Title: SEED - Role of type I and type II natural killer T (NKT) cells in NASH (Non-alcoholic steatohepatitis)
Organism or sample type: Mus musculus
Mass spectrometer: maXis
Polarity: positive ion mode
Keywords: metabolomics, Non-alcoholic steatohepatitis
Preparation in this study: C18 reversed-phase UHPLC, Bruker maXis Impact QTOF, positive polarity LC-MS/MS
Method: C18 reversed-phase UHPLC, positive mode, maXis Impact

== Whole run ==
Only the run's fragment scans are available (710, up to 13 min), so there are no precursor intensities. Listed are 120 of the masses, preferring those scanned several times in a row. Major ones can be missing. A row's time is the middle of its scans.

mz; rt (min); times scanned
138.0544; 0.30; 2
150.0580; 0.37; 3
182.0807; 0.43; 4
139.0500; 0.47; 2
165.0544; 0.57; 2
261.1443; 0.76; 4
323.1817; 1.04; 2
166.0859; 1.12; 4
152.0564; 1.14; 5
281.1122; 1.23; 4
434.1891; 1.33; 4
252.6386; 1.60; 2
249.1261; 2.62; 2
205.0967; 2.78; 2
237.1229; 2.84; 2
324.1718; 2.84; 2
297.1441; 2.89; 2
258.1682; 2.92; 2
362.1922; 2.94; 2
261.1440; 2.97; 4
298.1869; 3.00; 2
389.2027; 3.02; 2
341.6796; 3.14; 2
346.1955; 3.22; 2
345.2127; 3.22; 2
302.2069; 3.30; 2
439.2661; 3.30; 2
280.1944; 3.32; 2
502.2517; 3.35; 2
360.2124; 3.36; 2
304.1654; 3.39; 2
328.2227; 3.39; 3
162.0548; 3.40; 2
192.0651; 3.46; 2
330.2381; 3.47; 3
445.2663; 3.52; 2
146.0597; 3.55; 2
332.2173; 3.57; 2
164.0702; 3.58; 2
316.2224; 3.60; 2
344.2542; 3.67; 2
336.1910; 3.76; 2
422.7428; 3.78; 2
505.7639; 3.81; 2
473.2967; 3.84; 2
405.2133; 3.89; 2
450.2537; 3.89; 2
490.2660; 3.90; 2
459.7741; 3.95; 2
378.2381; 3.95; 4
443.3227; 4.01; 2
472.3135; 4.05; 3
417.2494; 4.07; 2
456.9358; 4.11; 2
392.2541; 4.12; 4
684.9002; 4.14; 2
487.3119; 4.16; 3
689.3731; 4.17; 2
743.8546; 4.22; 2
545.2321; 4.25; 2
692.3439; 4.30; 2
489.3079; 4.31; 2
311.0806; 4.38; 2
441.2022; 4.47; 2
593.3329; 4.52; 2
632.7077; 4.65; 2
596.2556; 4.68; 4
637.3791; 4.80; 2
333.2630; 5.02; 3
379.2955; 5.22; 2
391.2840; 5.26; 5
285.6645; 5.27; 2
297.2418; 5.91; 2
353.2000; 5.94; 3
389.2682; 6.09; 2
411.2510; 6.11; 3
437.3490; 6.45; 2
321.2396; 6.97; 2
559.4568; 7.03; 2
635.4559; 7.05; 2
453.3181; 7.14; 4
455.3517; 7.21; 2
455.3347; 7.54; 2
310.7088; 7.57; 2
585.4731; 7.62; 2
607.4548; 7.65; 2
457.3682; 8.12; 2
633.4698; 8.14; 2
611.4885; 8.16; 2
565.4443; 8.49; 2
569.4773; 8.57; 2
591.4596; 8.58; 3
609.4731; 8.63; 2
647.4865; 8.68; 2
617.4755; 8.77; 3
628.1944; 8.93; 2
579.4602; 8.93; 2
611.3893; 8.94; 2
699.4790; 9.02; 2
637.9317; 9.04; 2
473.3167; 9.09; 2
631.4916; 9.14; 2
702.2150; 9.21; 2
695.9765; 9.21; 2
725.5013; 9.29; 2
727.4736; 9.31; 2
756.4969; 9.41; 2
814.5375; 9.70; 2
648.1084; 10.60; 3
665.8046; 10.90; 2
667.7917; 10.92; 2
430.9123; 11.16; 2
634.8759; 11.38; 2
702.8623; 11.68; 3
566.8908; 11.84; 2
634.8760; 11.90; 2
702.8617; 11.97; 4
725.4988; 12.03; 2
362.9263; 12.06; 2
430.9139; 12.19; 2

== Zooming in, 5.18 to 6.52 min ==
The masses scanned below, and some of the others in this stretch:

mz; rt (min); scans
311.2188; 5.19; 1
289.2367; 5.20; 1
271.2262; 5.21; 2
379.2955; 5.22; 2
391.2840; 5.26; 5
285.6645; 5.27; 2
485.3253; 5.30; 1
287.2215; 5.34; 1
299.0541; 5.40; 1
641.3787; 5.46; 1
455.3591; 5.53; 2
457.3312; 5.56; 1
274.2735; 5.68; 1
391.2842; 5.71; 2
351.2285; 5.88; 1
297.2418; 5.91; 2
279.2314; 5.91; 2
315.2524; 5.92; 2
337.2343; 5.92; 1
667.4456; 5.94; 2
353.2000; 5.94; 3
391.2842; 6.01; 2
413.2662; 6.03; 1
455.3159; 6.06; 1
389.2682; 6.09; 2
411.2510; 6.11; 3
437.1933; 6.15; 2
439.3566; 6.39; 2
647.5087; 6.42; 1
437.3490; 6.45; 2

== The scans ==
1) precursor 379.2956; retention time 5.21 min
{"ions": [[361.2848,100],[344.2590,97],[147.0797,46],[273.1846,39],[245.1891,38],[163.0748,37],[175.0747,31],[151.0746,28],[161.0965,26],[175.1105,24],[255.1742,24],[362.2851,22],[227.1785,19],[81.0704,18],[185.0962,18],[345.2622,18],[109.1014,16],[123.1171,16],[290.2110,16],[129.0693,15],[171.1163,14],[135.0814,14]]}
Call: Ion C22H39N2O3+, likely [M+H]+ of C22H38N2O3; structure open.
Peak formulas, by exact mass: 81.0704 C6H9+; 109.1014 C8H13+; 123.1171 C9H15+; 129.0693 C10H9+; 147.0797 C10H11O+; 151.0746 C9H11O2+; 161.0965 C11H13O+; 163.0748 C10H11O2+; 171.1163 C13H15+; 175.0747 C11H11O2+; 185.0962 C13H13O+; 245.1891 C17H25O+; 290.2110 C18H28NO2+ loss of C4H11NO; 344.2590 C22H34NO2+ loss of H2O + NH3; 361.2848 C22H37N2O2+ loss of H2O

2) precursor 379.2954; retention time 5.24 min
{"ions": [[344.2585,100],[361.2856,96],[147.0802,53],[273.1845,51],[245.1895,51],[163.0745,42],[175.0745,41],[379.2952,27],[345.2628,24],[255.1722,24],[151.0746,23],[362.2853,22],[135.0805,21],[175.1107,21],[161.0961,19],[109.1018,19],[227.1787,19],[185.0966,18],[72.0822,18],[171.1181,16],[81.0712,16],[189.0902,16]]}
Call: Best ion formula, uncertain: C22H39N2O3+.
Peak formulas, by exact mass: 109.1018 C8H13+; 135.0805 C9H11O+; 147.0802 C10H11O+; 151.0746 C9H11O2+; 161.0961 C11H13O+; 163.0745 C10H11O2+; 175.0745 C11H11O2+; 175.1107 C12H15O+; 185.0966 C13H13O+; 189.0902 C12H13O2+; 245.1895 C17H25O+; 344.2585 C22H34NO2+ loss of H2O + NH3; 361.2856 C22H37N2O2+ loss of H2O; 379.2952 C22H39N2O3+ (precursor)

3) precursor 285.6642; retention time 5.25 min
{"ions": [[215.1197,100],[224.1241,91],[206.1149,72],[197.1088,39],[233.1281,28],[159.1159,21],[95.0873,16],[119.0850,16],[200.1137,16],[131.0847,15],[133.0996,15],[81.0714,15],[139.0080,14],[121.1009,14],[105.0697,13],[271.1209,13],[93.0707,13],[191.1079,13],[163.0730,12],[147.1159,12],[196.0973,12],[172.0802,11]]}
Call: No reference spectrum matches. No formula scored well.

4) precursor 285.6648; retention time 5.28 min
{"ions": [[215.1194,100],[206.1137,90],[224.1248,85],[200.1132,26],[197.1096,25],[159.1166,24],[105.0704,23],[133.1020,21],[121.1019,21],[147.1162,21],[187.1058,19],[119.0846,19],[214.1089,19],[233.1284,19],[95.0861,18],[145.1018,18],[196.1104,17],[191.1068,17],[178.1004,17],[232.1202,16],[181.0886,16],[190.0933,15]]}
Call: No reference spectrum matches. No formula scored well.

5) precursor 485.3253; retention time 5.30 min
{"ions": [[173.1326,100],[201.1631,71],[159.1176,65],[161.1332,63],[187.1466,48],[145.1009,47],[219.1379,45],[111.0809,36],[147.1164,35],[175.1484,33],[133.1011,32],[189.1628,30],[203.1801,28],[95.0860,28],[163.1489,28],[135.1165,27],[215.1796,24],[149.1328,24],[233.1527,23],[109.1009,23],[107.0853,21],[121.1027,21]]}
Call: Ion C30H45O5+, likely [M+H]+ of C30H44O5; structure open.
Peak formulas, by exact mass: 95.0860 C7H11+; 107.0853 C8H11+; 109.1009 C8H13+; 111.0809 C7H11O+; 133.1011 C10H13+; 135.1165 C10H15+; 145.1009 C11H13+; 147.1164 C11H15+; 149.1328 C11H17+; 159.1176 C12H15+; 161.1332 C12H17+; 163.1489 C12H19+; 173.1326 C13H17+; 175.1484 C13H19+; 189.1628 C14H21+; 201.1631 C15H21+; 203.1801 C15H23+; 215.1796 C16H23+; 219.1379 C14H19O2+; 233.1527 C15H21O2+

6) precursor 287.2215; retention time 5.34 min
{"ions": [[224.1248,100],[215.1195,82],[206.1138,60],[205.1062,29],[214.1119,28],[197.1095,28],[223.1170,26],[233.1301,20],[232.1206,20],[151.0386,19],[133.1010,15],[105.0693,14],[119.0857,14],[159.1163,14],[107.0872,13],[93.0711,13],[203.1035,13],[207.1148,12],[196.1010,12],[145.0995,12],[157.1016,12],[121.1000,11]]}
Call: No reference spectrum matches. No formula scored well.

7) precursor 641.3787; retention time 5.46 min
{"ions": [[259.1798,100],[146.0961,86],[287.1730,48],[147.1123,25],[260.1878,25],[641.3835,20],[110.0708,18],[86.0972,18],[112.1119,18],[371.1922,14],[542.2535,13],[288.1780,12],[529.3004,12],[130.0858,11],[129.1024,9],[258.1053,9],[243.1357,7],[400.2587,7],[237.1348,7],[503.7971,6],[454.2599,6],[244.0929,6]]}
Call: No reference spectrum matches. No formula scored well. By mass alone: 147.1123 C6H15N2O2+, 146.0961 C10H12N+, 129.1024 C6H13N2O+, 112.1119 C7H14N+, 110.0708 C5H8N3+. Commonly read as 110.0708 (histidine immonium), though other structures fit.

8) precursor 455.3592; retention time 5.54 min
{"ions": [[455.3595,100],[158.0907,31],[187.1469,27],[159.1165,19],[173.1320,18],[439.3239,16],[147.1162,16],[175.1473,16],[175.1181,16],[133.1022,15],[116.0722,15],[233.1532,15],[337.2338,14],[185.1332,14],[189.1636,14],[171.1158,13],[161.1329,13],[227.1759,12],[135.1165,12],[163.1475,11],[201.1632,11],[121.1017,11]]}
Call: Ion C24H47N4O4+, likely [M+H]+ of C24H46N4O4; structure open. Class: Carboxylic acids and derivatives.
Peak formulas, by exact mass: 121.1017 C9H13+; 135.1165 C10H15+; 147.1162 C11H15+; 159.1165 C12H15+; 161.1329 C12H17+; 163.1475 C12H19+; 171.1158 C13H15+; 173.1320 C13H17+; 175.1181 C6H15N4O2+; 175.1473 C13H19+; 185.1332 C14H17+; 187.1469 C14H19+; 189.1636 C14H21+; 201.1632 C15H21+; 227.1759 C12H23N2O2+; 233.1532 C15H21O2+; 455.3595 C24H47N4O4+ (precursor)
Possible structures for C24H46N4O4 [M+H]+ (probability): CCCCCCCCCC(=O)CCCCCCCC(=O)NC(CCCNC(=N)N)C(=O)O (in silico): 6%; CCCCCCCCC(=O)CCCCCCCCC(=O)NC(CCCNC(=N)N)C(=O)O (in silico): 4%; CCCCCCCC(=O)CCCCCCCCCC(=O)NC(CCCNC(=N)N)C(=O)O (in silico): 3%; something else: 87%

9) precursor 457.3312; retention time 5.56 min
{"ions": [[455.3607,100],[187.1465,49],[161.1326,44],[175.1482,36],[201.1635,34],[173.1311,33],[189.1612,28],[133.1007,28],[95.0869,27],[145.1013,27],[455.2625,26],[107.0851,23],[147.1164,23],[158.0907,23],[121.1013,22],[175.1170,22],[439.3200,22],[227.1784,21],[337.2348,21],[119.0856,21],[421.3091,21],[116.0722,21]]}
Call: Best ion formula, uncertain: C29H45O4+.
Peak formulas, by exact mass: 107.0851 C8H11+; 119.0856 C9H11+; 121.1013 C9H13+; 133.1007 C10H13+; 145.1013 C11H13+; 147.1164 C11H15+; 161.1326 C12H17+; 175.1482 C13H19+; 201.1635 C15H21+; 227.1784 C17H23+; 421.3091 C29H41O2+ loss of 2 H2O; 439.3200 C29H43O3+ loss of H2O

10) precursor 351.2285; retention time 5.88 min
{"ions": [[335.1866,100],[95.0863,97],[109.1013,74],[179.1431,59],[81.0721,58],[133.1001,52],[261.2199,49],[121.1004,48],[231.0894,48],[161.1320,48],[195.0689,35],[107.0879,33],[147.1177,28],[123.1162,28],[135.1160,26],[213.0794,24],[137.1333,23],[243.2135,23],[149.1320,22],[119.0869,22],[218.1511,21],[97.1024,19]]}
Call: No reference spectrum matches. No formula scored well. By mass alone: 161.1320 C12H17+, 149.1320 C11H17+, 135.1160 C10H15+, 123.1162 C9H15+, 121.1004 C9H13+, 109.1013 C8H13+.

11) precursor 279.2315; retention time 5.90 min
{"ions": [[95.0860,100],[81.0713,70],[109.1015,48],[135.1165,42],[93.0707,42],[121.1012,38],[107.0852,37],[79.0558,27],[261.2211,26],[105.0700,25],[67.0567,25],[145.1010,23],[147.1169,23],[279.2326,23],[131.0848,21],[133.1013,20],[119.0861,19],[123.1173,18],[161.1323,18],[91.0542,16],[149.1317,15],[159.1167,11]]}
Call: Probably FA 18:3, C18H30O2, as [M+H]+.
Peak formulas, by exact mass: 91.0542 C7H7+; 93.0707 C7H9+; 95.0860 C7H11+; 105.0700 C8H9+; 107.0852 C8H11+; 109.1015 C8H13+; 119.0861 C9H11+; 121.1012 C9H13+; 123.1173 C9H15+; 131.0848 C10H11+; 133.1013 C10H13+; 135.1165 C10H15+; 145.1010 C11H13+; 147.1169 C11H15+; 149.1317 C11H17+; 161.1323 C12H17+; 261.2211 C18H29O+ loss of H2O; 279.2326 C18H31O2+ (precursor)

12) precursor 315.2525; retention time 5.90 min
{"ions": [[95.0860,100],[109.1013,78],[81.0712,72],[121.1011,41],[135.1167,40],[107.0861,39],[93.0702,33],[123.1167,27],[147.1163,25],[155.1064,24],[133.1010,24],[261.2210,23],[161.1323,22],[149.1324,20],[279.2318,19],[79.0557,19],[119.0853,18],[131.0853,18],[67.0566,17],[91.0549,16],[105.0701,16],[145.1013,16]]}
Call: Ion C18H35O4+, likely [M+H]+ of C18H34O4; structure open.
Peak formulas, by exact mass: 91.0549 C7H7+; 93.0702 C7H9+; 95.0860 C7H11+; 105.0701 C8H9+; 107.0861 C8H11+; 109.1013 C8H13+; 119.0853 C9H11+; 121.1011 C9H13+; 123.1167 C9H15+; 131.0853 C10H11+; 133.1010 C10H13+; 135.1167 C10H15+; 145.1013 C11H13+; 147.1163 C11H15+; 149.1324 C11H17+; 155.1064 C9H15O2+; 161.1323 C12H17+; 261.2210 C18H29O+ loss of 3 H2O; 279.2318 C18H31O2+ loss of 2 H2O
Possible structures for C18H34O4 [M+H]+ (probability): 18-hydroxy-(9,10)-epoxy-octadecanoate, O=C(O)CCCCCCCC1OC1CCCCCCCCO: 11%; something else: 89%

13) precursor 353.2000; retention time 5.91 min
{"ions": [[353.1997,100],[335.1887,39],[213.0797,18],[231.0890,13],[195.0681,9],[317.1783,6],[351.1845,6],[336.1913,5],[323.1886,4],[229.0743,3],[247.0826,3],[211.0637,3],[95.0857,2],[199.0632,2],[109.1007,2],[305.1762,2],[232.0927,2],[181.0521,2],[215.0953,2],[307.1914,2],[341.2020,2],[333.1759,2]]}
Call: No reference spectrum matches. No formula scored well. Mass differences fit H2O to 335.1887, 2 H2O to 317.1783. By mass alone: 109.1007 C8H13+, 95.0857 C7H11+.

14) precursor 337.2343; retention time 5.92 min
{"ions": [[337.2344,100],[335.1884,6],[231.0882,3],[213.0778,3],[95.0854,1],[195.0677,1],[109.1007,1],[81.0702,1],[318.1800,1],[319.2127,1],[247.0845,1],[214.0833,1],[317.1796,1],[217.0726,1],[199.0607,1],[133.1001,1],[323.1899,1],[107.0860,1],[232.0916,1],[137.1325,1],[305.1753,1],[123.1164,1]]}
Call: Comes out with scan 12, and together they fit one molecule, C18H34O4, as [M+H]+ there and [M+Na]+ here. The ion is then C18H34NaO4+.

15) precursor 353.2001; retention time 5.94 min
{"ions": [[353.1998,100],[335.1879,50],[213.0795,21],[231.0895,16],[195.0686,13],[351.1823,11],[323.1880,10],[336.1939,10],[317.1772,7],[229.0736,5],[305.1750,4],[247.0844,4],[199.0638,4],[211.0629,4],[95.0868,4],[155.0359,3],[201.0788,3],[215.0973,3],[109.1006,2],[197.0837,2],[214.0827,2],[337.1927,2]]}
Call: Reads as calcium adduct ion (CaC18H33O4+).

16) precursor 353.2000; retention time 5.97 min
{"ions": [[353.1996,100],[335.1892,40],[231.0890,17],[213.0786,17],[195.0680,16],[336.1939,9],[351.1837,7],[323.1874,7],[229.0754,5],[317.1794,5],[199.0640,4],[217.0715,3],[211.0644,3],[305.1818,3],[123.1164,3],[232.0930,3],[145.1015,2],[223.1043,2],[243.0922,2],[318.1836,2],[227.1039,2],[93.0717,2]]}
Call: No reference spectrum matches. No formula scored well. Mass differences fit H2O to 335.1892, 2 H2O to 317.1794. By mass alone: 145.1015 C11H13+, 123.1164 C9H15+.

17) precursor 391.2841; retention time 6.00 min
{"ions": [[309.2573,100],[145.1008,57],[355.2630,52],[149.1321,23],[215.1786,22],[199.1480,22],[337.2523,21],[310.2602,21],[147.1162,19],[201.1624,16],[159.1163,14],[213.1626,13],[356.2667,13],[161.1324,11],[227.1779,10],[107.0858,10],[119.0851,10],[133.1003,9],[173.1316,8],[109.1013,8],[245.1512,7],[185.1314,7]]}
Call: Putatively 12-Ketolithocholic acid (C24H38O4, [M+H]+): CC(CCC(=O)O)C1CCC2C3CCC4CC(O)CCC4(C)C3CC(=O)C12C Isomers are not excluded.
Peak formulas, by exact mass: 107.0858 C8H11+; 109.1013 C8H13+; 119.0851 C9H11+; 133.1003 C10H13+; 145.1008 C11H13+; 147.1162 C11H15+; 149.1321 C11H17+; 159.1163 C12H15+; 161.1324 C12H17+; 173.1316 C13H17+; 185.1314 C14H17+; 199.1480 C15H19+; 213.1626 C16H21+; 215.1786 C16H23+; 309.2573 C23H33+; 337.2523 C24H33O+ loss of 3 H2O; 355.2630 C24H35O2+ loss of 2 H2O

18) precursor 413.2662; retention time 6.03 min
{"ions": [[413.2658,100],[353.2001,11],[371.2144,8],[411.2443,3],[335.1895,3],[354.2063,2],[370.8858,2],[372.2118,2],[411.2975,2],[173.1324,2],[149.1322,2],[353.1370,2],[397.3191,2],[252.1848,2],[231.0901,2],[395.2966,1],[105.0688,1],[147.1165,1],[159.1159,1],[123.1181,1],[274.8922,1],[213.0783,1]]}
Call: Comes out with scan 17, and the two masses fit one molecule, C24H38O4, as [M+H]+ there and [M+Na]+ here. That would make the ion C24H38NaO4+.

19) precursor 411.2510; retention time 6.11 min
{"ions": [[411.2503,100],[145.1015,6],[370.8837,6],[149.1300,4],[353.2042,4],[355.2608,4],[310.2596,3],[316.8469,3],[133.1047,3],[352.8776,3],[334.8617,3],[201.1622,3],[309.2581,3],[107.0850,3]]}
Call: Composition C24H36NaO4+; not identified further. A better scan would help confirm this.

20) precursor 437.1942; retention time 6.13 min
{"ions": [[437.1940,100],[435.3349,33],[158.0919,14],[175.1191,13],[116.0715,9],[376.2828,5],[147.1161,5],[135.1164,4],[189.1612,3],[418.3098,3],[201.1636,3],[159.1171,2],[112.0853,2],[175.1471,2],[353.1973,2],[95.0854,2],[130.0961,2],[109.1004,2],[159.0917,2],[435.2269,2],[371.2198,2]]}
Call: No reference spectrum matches. No formula scored well. By mass alone: 159.1171 C12H15+, 158.0919 C6H12N3O2+, 147.1161 C11H15+, 135.1164 C10H15+, 109.1004 C8H13+, 95.0854 C7H11+.

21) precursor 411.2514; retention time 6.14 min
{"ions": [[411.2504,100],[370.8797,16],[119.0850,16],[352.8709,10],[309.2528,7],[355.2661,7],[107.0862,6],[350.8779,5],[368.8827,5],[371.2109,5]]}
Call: Best ion formula, uncertain: C24H36NaO4+. A better scan would help confirm this.

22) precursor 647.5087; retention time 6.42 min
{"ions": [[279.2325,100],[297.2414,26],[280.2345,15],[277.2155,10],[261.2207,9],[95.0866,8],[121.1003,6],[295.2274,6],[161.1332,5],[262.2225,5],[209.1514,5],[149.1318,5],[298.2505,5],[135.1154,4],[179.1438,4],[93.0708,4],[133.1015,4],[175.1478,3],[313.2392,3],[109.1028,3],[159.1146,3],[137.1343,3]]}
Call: Best ion formula, uncertain: C36H71O9+.
Peak formulas, by exact mass: 121.1003 C9H13+; 149.1318 C11H17+; 161.1332 C12H17+; 179.1438 C12H19O+; 261.2207 C18H29O+; 277.2155 C18H29O2+; 279.2325 C18H31O2+; 295.2274 C18H31O3+; 297.2414 C18H33O3+

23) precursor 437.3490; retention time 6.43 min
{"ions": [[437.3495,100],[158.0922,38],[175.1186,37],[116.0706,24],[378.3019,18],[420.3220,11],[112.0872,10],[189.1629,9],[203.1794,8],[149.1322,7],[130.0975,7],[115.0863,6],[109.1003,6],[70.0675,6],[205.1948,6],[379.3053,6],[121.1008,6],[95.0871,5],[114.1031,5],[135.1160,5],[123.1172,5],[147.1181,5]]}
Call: Probably FA 18:2 amide of arginine, C24H44N4O3, as [M+H]+.
Peak formulas, by exact mass: 109.1003 C8H13+; 112.0872 C5H10N3+; 114.1031 C5H12N3+; 115.0863 C5H11N2O+; 116.0706 C5H10NO2+; 121.1008 C9H13+; 123.1172 C9H15+; 130.0975 C5H12N3O+; 135.1160 C10H15+; 149.1322 C11H17+; 158.0922 C6H12N3O2+; 175.1186 C6H15N4O2+; 189.1629 C14H21+; 203.1794 C15H23+; 205.1948 C15H25+; 420.3220 C24H42N3O3+ loss of NH3; 437.3495 C24H45N4O3+ (precursor)

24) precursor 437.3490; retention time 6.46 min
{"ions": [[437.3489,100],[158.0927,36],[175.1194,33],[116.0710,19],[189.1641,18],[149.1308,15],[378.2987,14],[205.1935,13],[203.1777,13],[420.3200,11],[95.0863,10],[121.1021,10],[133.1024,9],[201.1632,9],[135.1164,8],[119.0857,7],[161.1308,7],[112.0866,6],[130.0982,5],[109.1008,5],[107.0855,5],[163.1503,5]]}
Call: Probably FA 18:2 amide of arginine, C24H44N4O3, as [M+H]+.
Peak formulas, by exact mass: 95.0863 C7H11+; 107.0855 C8H11+; 109.1008 C8H13+; 112.0866 C5H10N3+; 116.0710 C5H10NO2+; 119.0857 C9H11+; 130.0982 C5H12N3O+; 135.1164 C10H15+; 158.0927 C6H12N3O2+; 175.1194 C6H15N4O2+; 189.1641 C14H21+; 201.1632 C15H21+; 378.2987 C23H40NO3+ loss of CH5N3; 420.3200 C24H42N3O3+ loss of NH3; 437.3489 C24H45N4O3+ (precursor)

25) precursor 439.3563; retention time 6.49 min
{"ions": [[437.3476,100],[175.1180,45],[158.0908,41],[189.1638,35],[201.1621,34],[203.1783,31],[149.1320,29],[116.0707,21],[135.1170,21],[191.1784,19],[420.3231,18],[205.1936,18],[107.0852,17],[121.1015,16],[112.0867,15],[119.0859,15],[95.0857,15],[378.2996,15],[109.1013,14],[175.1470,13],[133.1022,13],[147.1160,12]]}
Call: Composition C30H47O2+; not identified further.

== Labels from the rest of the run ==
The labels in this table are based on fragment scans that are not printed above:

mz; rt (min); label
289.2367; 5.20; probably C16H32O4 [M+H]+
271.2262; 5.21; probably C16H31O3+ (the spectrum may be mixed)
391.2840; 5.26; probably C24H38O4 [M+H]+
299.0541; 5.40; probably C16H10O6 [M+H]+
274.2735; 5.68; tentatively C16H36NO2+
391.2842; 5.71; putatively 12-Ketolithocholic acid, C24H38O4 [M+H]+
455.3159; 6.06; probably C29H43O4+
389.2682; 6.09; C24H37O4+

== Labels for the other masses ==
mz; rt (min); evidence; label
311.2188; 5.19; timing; probably [M+Na]+ of the molecule that gives 289.2367 (C16H32O4)
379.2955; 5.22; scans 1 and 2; probably C22H38N2O3 [M+H]+
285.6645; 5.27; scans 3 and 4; no label
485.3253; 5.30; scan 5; probably C30H44O5 [M+H]+
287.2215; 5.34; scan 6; no label
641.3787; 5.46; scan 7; no label
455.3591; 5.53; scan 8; probably C24H46N4O4 [M+H]+
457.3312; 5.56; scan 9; tentatively C29H45O4+
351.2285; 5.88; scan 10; no label
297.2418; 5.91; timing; probably [M+H-H2O]+ of the molecule that gives 315.2524 (C18H34O4)
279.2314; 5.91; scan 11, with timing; likely FA 18:3, C18H30O2 [M+H]+, though it may just be [M+H-2H2O]+ of the molecule that gives 315.2524 (C18H34O4)
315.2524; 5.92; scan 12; probably C18H34O4 [M+H]+
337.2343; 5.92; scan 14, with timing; probably [M+Na]+ of the molecule that gives 315.2524 (C18H34O4)
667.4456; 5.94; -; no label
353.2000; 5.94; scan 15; probably a calcium adduct ion
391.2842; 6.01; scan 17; putatively 12-Ketolithocholic acid, C24H38O4 [M+H]+
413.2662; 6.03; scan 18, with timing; probably [M+Na]+ of the molecule that gives 391.2842 (putatively 12-Ketolithocholic acid)
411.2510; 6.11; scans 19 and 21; probably C24H36NaO4+
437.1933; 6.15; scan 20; no label
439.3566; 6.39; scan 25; probably C30H47O2+
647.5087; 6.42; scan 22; tentatively C36H71O9+
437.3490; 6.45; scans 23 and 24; likely FA 18:2 amide of arginine, C24H44N4O3 [M+H]+

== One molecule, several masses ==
- At 5.20 min, 2 masses probably come from one molecule, C16H32O4: 289.2367 [M+H]+ and 311.2188 [M+Na]+.
- At 5.92 min, 3 masses probably come from one molecule, C18H34O4: 315.2524 [M+H]+, 337.2343 [M+Na]+ and 297.2418 [M+H-H2O]+.
- At 6.01 min, 2 masses probably come from one molecule, putatively 12-Ketolithocholic acid (C24H38O4): 391.2842 [M+H]+ and 413.2662 [M+Na]+.